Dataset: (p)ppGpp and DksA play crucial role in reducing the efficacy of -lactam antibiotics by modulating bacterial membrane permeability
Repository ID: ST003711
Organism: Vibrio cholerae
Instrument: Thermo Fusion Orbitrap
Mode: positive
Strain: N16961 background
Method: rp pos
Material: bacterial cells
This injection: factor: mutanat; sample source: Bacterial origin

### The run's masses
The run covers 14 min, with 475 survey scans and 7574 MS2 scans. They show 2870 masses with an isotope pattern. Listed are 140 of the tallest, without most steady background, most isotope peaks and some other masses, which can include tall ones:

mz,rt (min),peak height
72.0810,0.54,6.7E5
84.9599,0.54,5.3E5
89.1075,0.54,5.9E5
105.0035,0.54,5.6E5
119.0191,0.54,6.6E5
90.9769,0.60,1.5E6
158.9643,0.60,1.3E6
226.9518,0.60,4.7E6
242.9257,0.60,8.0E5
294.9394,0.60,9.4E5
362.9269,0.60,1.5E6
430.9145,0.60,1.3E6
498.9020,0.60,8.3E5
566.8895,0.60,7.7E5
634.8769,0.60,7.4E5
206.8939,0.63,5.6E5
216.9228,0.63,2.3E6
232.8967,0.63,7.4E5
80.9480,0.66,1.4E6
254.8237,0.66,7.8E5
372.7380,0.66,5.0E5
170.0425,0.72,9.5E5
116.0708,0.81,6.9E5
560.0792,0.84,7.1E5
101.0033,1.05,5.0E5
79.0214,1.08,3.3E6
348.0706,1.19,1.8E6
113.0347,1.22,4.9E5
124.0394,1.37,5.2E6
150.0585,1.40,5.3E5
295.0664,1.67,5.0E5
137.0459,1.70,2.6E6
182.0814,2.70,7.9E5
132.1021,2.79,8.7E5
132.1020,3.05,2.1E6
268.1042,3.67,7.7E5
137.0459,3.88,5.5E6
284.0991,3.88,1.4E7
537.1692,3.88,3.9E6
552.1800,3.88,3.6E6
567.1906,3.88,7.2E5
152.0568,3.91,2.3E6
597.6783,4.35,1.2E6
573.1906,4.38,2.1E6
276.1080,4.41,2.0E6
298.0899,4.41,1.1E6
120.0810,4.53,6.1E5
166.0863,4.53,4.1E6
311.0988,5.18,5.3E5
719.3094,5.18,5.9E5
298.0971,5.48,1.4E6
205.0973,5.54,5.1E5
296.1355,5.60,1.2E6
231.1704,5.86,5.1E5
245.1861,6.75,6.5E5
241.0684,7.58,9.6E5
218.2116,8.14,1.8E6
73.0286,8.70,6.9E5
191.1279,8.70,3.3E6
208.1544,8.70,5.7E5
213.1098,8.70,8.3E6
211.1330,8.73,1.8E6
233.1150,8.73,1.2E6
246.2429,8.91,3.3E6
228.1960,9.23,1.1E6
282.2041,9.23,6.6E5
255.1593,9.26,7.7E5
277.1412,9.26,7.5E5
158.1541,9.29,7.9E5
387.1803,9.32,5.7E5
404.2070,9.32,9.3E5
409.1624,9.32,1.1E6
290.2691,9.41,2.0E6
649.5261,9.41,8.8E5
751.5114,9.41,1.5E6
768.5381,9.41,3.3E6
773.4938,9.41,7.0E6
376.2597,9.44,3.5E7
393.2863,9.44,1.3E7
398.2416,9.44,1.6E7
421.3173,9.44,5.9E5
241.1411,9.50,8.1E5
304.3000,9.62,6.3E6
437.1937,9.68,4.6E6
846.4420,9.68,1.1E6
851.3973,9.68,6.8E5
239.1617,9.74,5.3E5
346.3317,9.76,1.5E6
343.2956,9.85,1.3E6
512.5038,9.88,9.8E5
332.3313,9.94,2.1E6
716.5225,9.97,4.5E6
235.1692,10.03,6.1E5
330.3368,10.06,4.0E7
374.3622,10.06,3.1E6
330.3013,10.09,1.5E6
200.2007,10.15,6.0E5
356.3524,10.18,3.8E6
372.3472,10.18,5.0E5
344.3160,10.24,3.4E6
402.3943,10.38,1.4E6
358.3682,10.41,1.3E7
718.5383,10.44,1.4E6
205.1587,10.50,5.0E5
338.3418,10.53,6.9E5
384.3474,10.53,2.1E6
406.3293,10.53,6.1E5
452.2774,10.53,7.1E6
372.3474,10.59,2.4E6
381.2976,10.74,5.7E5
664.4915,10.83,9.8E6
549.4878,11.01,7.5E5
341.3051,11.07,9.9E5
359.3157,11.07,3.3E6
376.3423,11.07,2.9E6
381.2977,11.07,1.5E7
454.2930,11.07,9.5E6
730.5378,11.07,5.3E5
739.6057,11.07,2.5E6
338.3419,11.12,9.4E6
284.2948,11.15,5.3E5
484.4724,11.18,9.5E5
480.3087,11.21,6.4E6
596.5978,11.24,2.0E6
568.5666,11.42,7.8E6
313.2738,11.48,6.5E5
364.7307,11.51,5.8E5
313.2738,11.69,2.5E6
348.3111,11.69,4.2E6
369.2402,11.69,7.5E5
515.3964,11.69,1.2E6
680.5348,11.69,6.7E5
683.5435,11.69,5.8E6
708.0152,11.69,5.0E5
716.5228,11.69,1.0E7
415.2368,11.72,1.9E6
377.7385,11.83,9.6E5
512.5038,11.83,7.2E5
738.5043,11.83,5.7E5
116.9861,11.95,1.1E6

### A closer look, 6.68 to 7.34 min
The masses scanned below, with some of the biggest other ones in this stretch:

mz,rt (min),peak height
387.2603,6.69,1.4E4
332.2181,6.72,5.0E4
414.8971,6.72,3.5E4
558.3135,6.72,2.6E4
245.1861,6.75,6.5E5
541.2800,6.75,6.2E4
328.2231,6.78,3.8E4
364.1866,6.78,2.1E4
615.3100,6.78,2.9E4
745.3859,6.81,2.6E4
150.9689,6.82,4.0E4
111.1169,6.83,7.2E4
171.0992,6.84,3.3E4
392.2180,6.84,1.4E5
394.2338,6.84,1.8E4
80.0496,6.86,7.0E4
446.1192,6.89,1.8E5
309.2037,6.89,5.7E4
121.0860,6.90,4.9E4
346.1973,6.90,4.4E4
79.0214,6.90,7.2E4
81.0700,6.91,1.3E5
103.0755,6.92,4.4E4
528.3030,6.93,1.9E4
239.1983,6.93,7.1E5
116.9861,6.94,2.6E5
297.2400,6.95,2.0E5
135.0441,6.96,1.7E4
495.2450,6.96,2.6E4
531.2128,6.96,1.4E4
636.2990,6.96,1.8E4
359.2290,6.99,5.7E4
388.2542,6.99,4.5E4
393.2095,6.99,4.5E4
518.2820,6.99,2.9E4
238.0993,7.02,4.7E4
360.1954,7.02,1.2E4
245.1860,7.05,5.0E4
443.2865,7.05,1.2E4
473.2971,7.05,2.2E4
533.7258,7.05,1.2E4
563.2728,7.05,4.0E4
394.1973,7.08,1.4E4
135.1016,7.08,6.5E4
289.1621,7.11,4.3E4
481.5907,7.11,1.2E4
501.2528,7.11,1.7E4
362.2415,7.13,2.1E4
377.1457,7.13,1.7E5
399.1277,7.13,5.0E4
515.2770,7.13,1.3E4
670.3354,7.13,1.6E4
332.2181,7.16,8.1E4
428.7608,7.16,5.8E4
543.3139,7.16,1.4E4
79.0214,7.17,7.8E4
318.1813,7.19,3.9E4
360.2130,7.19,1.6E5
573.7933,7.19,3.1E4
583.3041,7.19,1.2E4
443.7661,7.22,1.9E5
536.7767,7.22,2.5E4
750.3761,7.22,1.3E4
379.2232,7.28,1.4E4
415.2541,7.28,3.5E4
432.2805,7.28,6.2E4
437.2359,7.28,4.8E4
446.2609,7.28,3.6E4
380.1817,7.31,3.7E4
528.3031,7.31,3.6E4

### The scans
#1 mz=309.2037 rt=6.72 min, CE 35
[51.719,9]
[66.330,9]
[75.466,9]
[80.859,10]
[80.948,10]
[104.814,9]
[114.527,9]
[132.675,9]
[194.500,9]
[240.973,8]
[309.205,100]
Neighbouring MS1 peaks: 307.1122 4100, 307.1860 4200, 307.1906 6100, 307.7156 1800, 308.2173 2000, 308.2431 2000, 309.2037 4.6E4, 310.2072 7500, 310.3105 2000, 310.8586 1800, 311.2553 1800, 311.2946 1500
Composition C16H30NaO4+; not identified further. This ion alone may not settle the call.

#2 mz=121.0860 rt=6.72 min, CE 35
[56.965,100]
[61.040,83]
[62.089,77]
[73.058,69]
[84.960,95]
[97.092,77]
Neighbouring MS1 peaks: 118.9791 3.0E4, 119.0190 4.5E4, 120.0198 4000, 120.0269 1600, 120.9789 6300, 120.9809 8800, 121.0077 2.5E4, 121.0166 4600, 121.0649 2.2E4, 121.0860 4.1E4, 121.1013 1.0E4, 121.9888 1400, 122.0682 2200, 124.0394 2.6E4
Ion formula probably C5H13O3+. Much of the strong signal is not assigned to this ion. The spectrum may be mixed.

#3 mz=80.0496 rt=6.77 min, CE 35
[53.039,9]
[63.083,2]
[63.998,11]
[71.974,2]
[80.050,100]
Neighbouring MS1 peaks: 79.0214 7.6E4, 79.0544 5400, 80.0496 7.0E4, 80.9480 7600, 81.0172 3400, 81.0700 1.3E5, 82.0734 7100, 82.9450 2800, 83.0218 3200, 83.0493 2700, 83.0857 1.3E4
Ion formula probably C5H6N+.

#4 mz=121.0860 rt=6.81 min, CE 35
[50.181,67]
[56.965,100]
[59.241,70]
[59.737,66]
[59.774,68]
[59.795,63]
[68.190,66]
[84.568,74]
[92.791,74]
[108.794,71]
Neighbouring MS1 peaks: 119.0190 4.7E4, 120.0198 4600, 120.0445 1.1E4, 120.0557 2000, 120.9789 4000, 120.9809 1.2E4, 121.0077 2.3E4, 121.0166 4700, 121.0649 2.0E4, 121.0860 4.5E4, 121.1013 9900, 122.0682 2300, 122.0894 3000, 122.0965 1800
Ion formula probably C5H13O3+. This scan alone may not settle the call. Much of the strong signal is not assigned to this ion. The spectrum may be mixed.

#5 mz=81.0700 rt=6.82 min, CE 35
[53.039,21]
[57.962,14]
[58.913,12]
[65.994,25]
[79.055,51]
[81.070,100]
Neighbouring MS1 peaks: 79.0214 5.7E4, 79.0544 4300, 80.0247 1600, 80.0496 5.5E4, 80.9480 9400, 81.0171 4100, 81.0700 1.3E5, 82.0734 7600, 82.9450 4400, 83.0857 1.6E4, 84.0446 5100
Composition C6H9+; not identified further. Possibly formed in the source.

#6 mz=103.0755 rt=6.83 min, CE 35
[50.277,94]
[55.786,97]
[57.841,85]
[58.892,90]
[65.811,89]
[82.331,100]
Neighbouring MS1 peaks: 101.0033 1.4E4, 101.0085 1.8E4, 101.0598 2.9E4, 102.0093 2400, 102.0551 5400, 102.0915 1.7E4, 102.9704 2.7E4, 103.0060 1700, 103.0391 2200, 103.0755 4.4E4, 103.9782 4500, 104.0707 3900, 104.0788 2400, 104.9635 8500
Ion formula probably C5H11O2+. This scan alone may not settle the call. Much of the strong signal is not assigned to this ion.

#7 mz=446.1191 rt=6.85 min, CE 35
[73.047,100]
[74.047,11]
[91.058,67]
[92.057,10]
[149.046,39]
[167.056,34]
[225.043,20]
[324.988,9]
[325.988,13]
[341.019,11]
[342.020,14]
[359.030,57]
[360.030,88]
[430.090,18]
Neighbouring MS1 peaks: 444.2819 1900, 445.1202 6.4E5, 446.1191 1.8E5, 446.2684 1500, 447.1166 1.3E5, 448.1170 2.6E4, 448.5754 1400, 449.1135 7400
Likely siloxane background ion. Confidence 0.95.

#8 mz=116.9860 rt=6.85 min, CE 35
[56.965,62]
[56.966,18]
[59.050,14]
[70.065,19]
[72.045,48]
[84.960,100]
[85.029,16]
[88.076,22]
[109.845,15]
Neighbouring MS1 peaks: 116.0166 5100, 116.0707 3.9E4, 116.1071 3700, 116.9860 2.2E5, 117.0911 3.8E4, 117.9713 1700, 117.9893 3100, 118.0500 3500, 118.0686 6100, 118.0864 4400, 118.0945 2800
Likely inorganic or metal-containing ion. This scan alone may not settle the call. Confidence 0.78.

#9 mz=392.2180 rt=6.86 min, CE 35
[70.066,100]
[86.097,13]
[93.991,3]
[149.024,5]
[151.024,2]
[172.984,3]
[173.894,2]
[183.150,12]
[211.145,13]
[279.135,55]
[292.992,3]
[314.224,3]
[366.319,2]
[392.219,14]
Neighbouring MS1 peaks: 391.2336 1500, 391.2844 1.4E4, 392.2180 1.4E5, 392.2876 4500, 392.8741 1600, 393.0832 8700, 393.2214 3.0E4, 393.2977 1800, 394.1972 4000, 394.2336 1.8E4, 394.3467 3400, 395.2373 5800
Fragments: 279.135 C14H19N2O4+, 70.066 C4H8N+. Tentatively Ile-Pro-Tyr, CCC(C)C(N)C(=O)N1CCCC1C(=O)NC(Cc1ccc(O)cc1)C(=O)O or a related isomer (C20H29N3O5, [M+H]+). Confidence 0.53.
Candidates for C20H29N3O5 [M+H]+, with the chance of each: Ile-Pro-Tyr, CCC(C)C(N)C(=O)N1CCCC1C(=O)NC(Cc1ccc(O)cc1)C(=O)O 0.29; Leu-Pro-Tyr, CC(C)CC(N)C(=O)N1CCCC1C(=O)NC(Cc1ccc(O)cc1)C(=O)O 0.15; not listed 0.56

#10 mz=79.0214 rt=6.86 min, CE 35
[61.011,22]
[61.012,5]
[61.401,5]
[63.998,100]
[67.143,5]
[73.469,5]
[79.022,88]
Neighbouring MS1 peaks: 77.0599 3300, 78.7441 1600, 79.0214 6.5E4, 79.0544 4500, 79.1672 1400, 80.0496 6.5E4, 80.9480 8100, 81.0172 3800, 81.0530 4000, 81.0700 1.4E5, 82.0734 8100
Likely formula C2H6OS ([M+H]+, ion C2H7OS+). Confidence 0.77.
Candidates for C2H6OS [M+H]+, with the chance of each: Dimethyl sulfoxide, C[S+](C)[O-] 0.44; 2-Mercaptoethanol, OCCS 0.15; 1-sulfanylethanol, CC(O)S 0.07; not listed 0.34

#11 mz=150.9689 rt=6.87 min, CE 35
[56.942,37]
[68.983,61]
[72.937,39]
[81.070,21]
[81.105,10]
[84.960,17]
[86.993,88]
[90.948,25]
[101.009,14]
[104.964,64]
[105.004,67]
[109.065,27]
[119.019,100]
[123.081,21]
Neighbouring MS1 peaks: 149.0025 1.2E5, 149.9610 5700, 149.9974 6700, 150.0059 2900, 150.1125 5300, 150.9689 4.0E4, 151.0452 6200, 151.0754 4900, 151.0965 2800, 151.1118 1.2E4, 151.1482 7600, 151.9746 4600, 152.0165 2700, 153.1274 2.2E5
Reads as iron adduct ion (FeC2H7O4+). Confidence 0.97.

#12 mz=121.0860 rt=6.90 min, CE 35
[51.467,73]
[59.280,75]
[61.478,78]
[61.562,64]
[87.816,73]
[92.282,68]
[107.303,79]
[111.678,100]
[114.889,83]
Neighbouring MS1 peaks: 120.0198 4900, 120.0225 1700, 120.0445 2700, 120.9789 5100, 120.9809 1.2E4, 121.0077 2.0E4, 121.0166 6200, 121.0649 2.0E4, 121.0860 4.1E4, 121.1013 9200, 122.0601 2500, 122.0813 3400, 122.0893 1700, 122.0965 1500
Ion formula probably C5H13O3+. This scan alone may not settle the call. Much of the strong signal is not assigned to this ion. The spectrum may be mixed.

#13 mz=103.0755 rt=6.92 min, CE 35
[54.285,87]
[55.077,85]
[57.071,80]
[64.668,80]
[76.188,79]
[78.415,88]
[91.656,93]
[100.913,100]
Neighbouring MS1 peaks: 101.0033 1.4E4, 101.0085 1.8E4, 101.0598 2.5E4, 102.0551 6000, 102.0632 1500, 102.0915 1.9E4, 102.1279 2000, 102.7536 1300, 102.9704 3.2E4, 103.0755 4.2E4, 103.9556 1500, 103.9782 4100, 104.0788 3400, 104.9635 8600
Likely formula C5H10O2 ([M+H]+, ion C5H11O2+). Much of the strong signal is not assigned to this ion.

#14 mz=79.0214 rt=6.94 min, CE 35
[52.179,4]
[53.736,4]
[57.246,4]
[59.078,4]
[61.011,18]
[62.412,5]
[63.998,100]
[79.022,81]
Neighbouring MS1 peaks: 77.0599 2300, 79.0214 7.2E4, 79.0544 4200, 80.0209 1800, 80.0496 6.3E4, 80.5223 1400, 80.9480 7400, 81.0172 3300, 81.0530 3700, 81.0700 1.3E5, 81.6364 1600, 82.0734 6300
Likely formula C2H6OS ([M+H]+, ion C2H7OS+). Confidence 0.77.
Candidates for C2H6OS [M+H]+, with the chance of each: Dimethyl sulfoxide, C[S+](C)[O-] 0.32; 2-Mercaptoethanol, OCCS 0.09; 1-sulfanylethanol, CC(O)S 0.04; not listed 0.55

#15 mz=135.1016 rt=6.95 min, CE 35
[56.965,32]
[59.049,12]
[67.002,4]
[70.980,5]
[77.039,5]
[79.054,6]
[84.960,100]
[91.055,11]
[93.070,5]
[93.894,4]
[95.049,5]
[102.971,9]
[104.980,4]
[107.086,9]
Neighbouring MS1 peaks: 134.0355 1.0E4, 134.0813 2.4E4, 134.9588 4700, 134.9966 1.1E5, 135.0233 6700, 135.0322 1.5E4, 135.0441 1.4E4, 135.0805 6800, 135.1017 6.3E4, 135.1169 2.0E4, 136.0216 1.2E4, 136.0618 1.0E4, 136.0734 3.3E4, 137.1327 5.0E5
Ion formula probably C6H15O3+. Much of the strong signal is not assigned to this ion. The spectrum may be mixed.

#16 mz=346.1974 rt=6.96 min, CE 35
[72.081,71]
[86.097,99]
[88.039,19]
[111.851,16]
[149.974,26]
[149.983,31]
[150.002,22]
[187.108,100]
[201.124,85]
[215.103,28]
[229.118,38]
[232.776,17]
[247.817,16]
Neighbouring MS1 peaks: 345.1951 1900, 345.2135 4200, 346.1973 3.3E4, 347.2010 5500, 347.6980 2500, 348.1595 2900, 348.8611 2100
Assigned ions: 229.118 C10H17N2O4+, 215.103 C9H15N2O4+, 201.124 C9H17N2O3+, 187.108 C8H15N2O3+, 86.097 C5H12N+, 72.081 C4H10N+. Tentatively Asp-Leu-Val, CC(C)CC(NC(=O)C(N)CC(=O)O)C(=O)NC(C(=O)O)C(C)C or a related isomer (C15H27N3O6, [M+H]+). Confidence 0.52.
Candidates for C15H27N3O6 [M+H]+, with the chance of each: Asp-Leu-Val, CC(C)CC(NC(=O)C(N)CC(=O)O)C(=O)NC(C(=O)O)C(C)C 0.08; Asp-Ile-Val, CCC(C)C(NC(=O)C(N)CC(=O)O)C(=O)NC(C(=O)O)C(C)C 0.07; not listed 0.85

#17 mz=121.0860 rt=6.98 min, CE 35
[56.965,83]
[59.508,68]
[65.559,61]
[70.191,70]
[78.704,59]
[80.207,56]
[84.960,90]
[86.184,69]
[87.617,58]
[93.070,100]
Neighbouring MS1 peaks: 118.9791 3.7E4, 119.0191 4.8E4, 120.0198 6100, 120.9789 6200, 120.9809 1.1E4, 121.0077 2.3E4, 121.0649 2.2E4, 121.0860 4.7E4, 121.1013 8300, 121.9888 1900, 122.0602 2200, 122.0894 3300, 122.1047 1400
Ion formula probably C5H13O3+. This scan alone may not settle the call. Much of the strong signal is not assigned to this ion. The spectrum may be mixed.

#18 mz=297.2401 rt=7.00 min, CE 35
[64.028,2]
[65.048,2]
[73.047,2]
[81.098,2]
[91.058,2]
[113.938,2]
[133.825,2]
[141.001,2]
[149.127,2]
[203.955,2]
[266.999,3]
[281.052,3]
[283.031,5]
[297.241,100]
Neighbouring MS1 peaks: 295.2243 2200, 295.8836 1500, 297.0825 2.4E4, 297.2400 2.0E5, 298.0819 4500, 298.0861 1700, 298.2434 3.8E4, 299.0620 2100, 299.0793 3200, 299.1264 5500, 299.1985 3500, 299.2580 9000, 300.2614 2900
Likely siloxane background ion. This scan alone may not settle the call. Confidence 0.93.

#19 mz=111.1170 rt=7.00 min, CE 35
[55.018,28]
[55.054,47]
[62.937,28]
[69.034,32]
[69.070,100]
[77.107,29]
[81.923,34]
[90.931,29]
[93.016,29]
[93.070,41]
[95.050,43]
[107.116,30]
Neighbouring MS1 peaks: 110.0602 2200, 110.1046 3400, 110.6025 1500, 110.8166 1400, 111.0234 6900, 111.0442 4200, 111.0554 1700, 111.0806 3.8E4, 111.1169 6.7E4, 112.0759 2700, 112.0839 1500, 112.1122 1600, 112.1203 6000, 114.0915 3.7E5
Peaks explained: 69.070 C5H9+, 55.054 C4H7+. Composition C8H15+; not identified further. Much of the strong signal is not assigned to this ion.

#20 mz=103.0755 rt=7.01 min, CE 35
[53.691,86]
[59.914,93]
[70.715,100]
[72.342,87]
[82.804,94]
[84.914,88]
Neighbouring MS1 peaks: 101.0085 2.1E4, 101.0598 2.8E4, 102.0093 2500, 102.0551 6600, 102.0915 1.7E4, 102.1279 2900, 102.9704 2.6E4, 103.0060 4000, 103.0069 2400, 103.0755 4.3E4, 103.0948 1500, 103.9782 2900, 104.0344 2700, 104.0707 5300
Ion formula probably C5H11O2+. This scan alone may not settle the call. Much of the strong signal is not assigned to this ion.

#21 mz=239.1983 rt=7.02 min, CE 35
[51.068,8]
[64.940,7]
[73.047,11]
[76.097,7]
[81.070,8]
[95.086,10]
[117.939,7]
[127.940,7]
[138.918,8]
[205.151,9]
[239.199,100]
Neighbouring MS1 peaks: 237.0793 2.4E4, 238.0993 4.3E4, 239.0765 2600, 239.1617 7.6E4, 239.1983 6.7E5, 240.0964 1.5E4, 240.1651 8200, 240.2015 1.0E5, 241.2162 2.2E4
Likely siloxane background ion. This scan alone may not settle the call. Confidence 0.93.

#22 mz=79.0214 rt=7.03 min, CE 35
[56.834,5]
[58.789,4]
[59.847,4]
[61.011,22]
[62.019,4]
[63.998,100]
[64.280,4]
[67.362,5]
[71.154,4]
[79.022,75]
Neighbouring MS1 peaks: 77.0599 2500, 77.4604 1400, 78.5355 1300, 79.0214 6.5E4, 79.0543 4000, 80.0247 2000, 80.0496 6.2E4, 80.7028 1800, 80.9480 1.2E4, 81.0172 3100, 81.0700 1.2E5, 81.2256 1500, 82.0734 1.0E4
Best structure, with high confidence: Dimethyl sulfoxide, C[S+](C)[O-] (C2H6OS, [M+H]+). Confidence 0.90.
Candidates for C2H6OS [M+H]+, with the chance of each: Dimethyl sulfoxide, C[S+](C)[O-] 0.90; not listed 0.10

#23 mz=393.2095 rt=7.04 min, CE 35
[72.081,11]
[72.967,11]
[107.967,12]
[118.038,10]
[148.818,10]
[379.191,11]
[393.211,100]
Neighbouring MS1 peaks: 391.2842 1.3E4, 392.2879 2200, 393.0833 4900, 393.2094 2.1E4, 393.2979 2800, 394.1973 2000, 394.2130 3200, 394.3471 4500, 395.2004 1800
Ion formula probably C16H34NaO9+. This ion alone may not settle the call.

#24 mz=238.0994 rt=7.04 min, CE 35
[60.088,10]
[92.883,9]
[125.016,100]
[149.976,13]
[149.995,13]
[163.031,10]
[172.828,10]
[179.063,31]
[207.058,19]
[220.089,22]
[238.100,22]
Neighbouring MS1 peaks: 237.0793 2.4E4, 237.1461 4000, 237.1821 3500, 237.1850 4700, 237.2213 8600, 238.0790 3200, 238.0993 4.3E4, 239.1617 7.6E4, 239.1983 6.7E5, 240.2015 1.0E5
Likely Ketamine, CNC1(c2ccccc2Cl)CCCCC1=O (C13H16ClNO, [M+H]+). Confidence 0.87. Likely class: Benzene and substituted derivatives.
Candidates for C13H16ClNO [M+H]+, with the chance of each: Ketamine, CNC1(c2ccccc2Cl)CCCCC1=O 0.87; not listed 0.13

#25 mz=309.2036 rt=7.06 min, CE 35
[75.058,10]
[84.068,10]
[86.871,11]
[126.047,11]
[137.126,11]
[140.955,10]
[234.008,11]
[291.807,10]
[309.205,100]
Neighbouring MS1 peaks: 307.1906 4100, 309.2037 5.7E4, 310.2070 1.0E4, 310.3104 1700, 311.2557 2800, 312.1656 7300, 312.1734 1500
Composition C16H30NaO4+; not identified further. This ion alone may not settle the call.

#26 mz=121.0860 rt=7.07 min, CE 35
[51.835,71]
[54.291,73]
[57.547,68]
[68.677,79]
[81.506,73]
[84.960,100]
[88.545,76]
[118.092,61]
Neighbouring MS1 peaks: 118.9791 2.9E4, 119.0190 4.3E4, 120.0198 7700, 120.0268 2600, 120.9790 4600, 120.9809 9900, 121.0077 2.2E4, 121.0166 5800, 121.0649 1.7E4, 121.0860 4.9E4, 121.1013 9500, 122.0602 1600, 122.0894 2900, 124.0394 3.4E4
Ion formula probably C5H13O3+. This scan alone may not settle the call. Much of the strong signal is not assigned to this ion. The spectrum may be mixed.

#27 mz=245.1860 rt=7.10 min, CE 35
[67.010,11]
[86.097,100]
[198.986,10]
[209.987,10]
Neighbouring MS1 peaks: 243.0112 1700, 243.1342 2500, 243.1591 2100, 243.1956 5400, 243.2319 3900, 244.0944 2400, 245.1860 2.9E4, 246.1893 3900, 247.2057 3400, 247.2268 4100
Composition C12H25N2O3+; not identified further. Confidence 1.00. Likely class: Carboxylic acids and derivatives.

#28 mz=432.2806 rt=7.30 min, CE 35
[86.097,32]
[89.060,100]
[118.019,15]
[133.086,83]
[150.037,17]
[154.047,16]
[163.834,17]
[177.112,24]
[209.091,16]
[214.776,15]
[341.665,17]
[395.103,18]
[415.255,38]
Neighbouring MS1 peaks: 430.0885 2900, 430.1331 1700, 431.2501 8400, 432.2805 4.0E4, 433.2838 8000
Fragments: 415.255 C18H39O10+, 177.112 C8H17O4+, 133.086 C6H13O3+, 89.060 C4H9O2+. Composition C18H42NO10+; not identified further. Confidence 1.00. Likely class: Organooxygen compounds.

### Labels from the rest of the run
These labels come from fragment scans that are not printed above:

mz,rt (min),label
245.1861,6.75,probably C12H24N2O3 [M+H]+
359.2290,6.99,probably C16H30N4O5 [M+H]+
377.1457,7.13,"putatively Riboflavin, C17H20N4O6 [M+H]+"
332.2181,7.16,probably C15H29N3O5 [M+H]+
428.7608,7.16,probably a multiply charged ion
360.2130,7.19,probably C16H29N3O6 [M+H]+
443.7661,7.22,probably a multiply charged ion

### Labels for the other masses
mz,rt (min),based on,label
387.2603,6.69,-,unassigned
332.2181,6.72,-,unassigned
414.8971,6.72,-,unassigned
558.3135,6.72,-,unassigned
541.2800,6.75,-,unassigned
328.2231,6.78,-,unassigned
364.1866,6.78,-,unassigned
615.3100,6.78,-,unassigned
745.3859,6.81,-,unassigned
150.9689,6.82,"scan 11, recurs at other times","probably an iron adduct ion (perhaps background, or a peak's tail)"
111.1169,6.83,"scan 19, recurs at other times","probably C8H15+ (the spectrum may be mixed) (perhaps background, or a peak's tail)"
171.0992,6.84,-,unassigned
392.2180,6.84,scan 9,"tentatively Ile-Pro-Tyr or an isomer, C20H29N3O5 [M+H]+"
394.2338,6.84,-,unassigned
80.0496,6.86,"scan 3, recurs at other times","tentatively C5H6N+ (perhaps background, or a peak's tail)"
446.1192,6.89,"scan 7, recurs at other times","probably a siloxane background ion (perhaps background, or a peak's tail)"
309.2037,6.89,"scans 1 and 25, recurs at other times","probably C16H30NaO4+ (perhaps background, or a peak's tail)"
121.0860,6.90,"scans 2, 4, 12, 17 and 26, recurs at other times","tentatively C5H13O3+ (the spectrum may be mixed) (perhaps background, or a peak's tail)"
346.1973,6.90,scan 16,"tentatively Asp-Leu-Val or an isomer, C15H27N3O6 [M+H]+"
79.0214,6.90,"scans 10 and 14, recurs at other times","probably C2H6OS [M+H]+ (perhaps background, or a peak's tail)"
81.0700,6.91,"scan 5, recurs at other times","probably C6H9+ (perhaps background, or a peak's tail)"
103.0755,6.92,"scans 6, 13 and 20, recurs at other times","probably C5H10O2 [M+H]+ (the spectrum may be mixed) (perhaps background, or a peak's tail)"
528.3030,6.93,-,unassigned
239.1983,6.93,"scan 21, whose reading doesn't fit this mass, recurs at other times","unassigned (perhaps background, or a peak's tail)"
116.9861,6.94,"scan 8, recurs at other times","probably an inorganic or metal-containing ion (perhaps background, or a peak's tail)"
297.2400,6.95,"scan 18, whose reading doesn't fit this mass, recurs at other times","unassigned (perhaps background, or a peak's tail)"
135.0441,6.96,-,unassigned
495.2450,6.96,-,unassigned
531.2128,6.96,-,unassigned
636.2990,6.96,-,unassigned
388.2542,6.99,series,"probably a PEG-type polymer or detergent, in a series with steps of C2H4O"
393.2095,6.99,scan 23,"tentatively C16H34NaO9+, in a PEG-type series, so probably a contaminant"
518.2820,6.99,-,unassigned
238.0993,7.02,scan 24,"likely Ketamine, C13H16ClNO [M+H]+"
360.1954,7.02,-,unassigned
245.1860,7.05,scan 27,C12H25N2O3+
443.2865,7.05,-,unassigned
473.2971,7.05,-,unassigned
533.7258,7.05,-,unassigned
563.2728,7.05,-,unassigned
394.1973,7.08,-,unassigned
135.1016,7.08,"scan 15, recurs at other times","tentatively C6H15O3+ (the spectrum may be mixed) (perhaps background, or a peak's tail)"
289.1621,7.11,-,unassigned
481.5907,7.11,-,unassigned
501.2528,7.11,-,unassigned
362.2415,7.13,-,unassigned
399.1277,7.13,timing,probably [M+Na]+ of the molecule that gives 377.1457 (putatively Riboflavin)
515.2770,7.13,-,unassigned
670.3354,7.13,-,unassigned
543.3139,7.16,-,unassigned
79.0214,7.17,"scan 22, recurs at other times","Dimethyl sulfoxide, C2H6OS [M+H]+, usually a lab contaminant (perhaps background, or a peak's tail)"
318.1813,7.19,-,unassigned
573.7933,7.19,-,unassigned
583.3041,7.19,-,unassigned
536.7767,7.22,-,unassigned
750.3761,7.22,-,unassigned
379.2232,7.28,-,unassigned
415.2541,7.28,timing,"probably [M+H]+ of the molecule that gives 432.2805 (C18H38O10), in a PEG-type series, so probably a contaminant"
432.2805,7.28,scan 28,"C18H42NO10+, which with 415.2541 and 437.2359 fits [M+NH4]+ of C18H38O10, in a PEG-type series, so probably a contaminant"
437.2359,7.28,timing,"probably [M+Na]+ of the molecule that gives 432.2805 (C18H38O10), in a PEG-type series, so probably a contaminant"
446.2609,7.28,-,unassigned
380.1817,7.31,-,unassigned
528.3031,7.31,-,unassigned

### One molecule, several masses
- At 7.13 min, 2 masses probably come from one molecule, putatively Riboflavin (C17H20N4O6): 377.1457 [M+H]+ and 399.1277 [M+Na]+.
- At 7.28 min, 3 masses probably come from one molecule, C18H38O10, in a PEG-type series, so probably a contaminant: 432.2805 [M+NH4]+, 415.2541 [M+H]+ and 437.2359 [M+Na]+.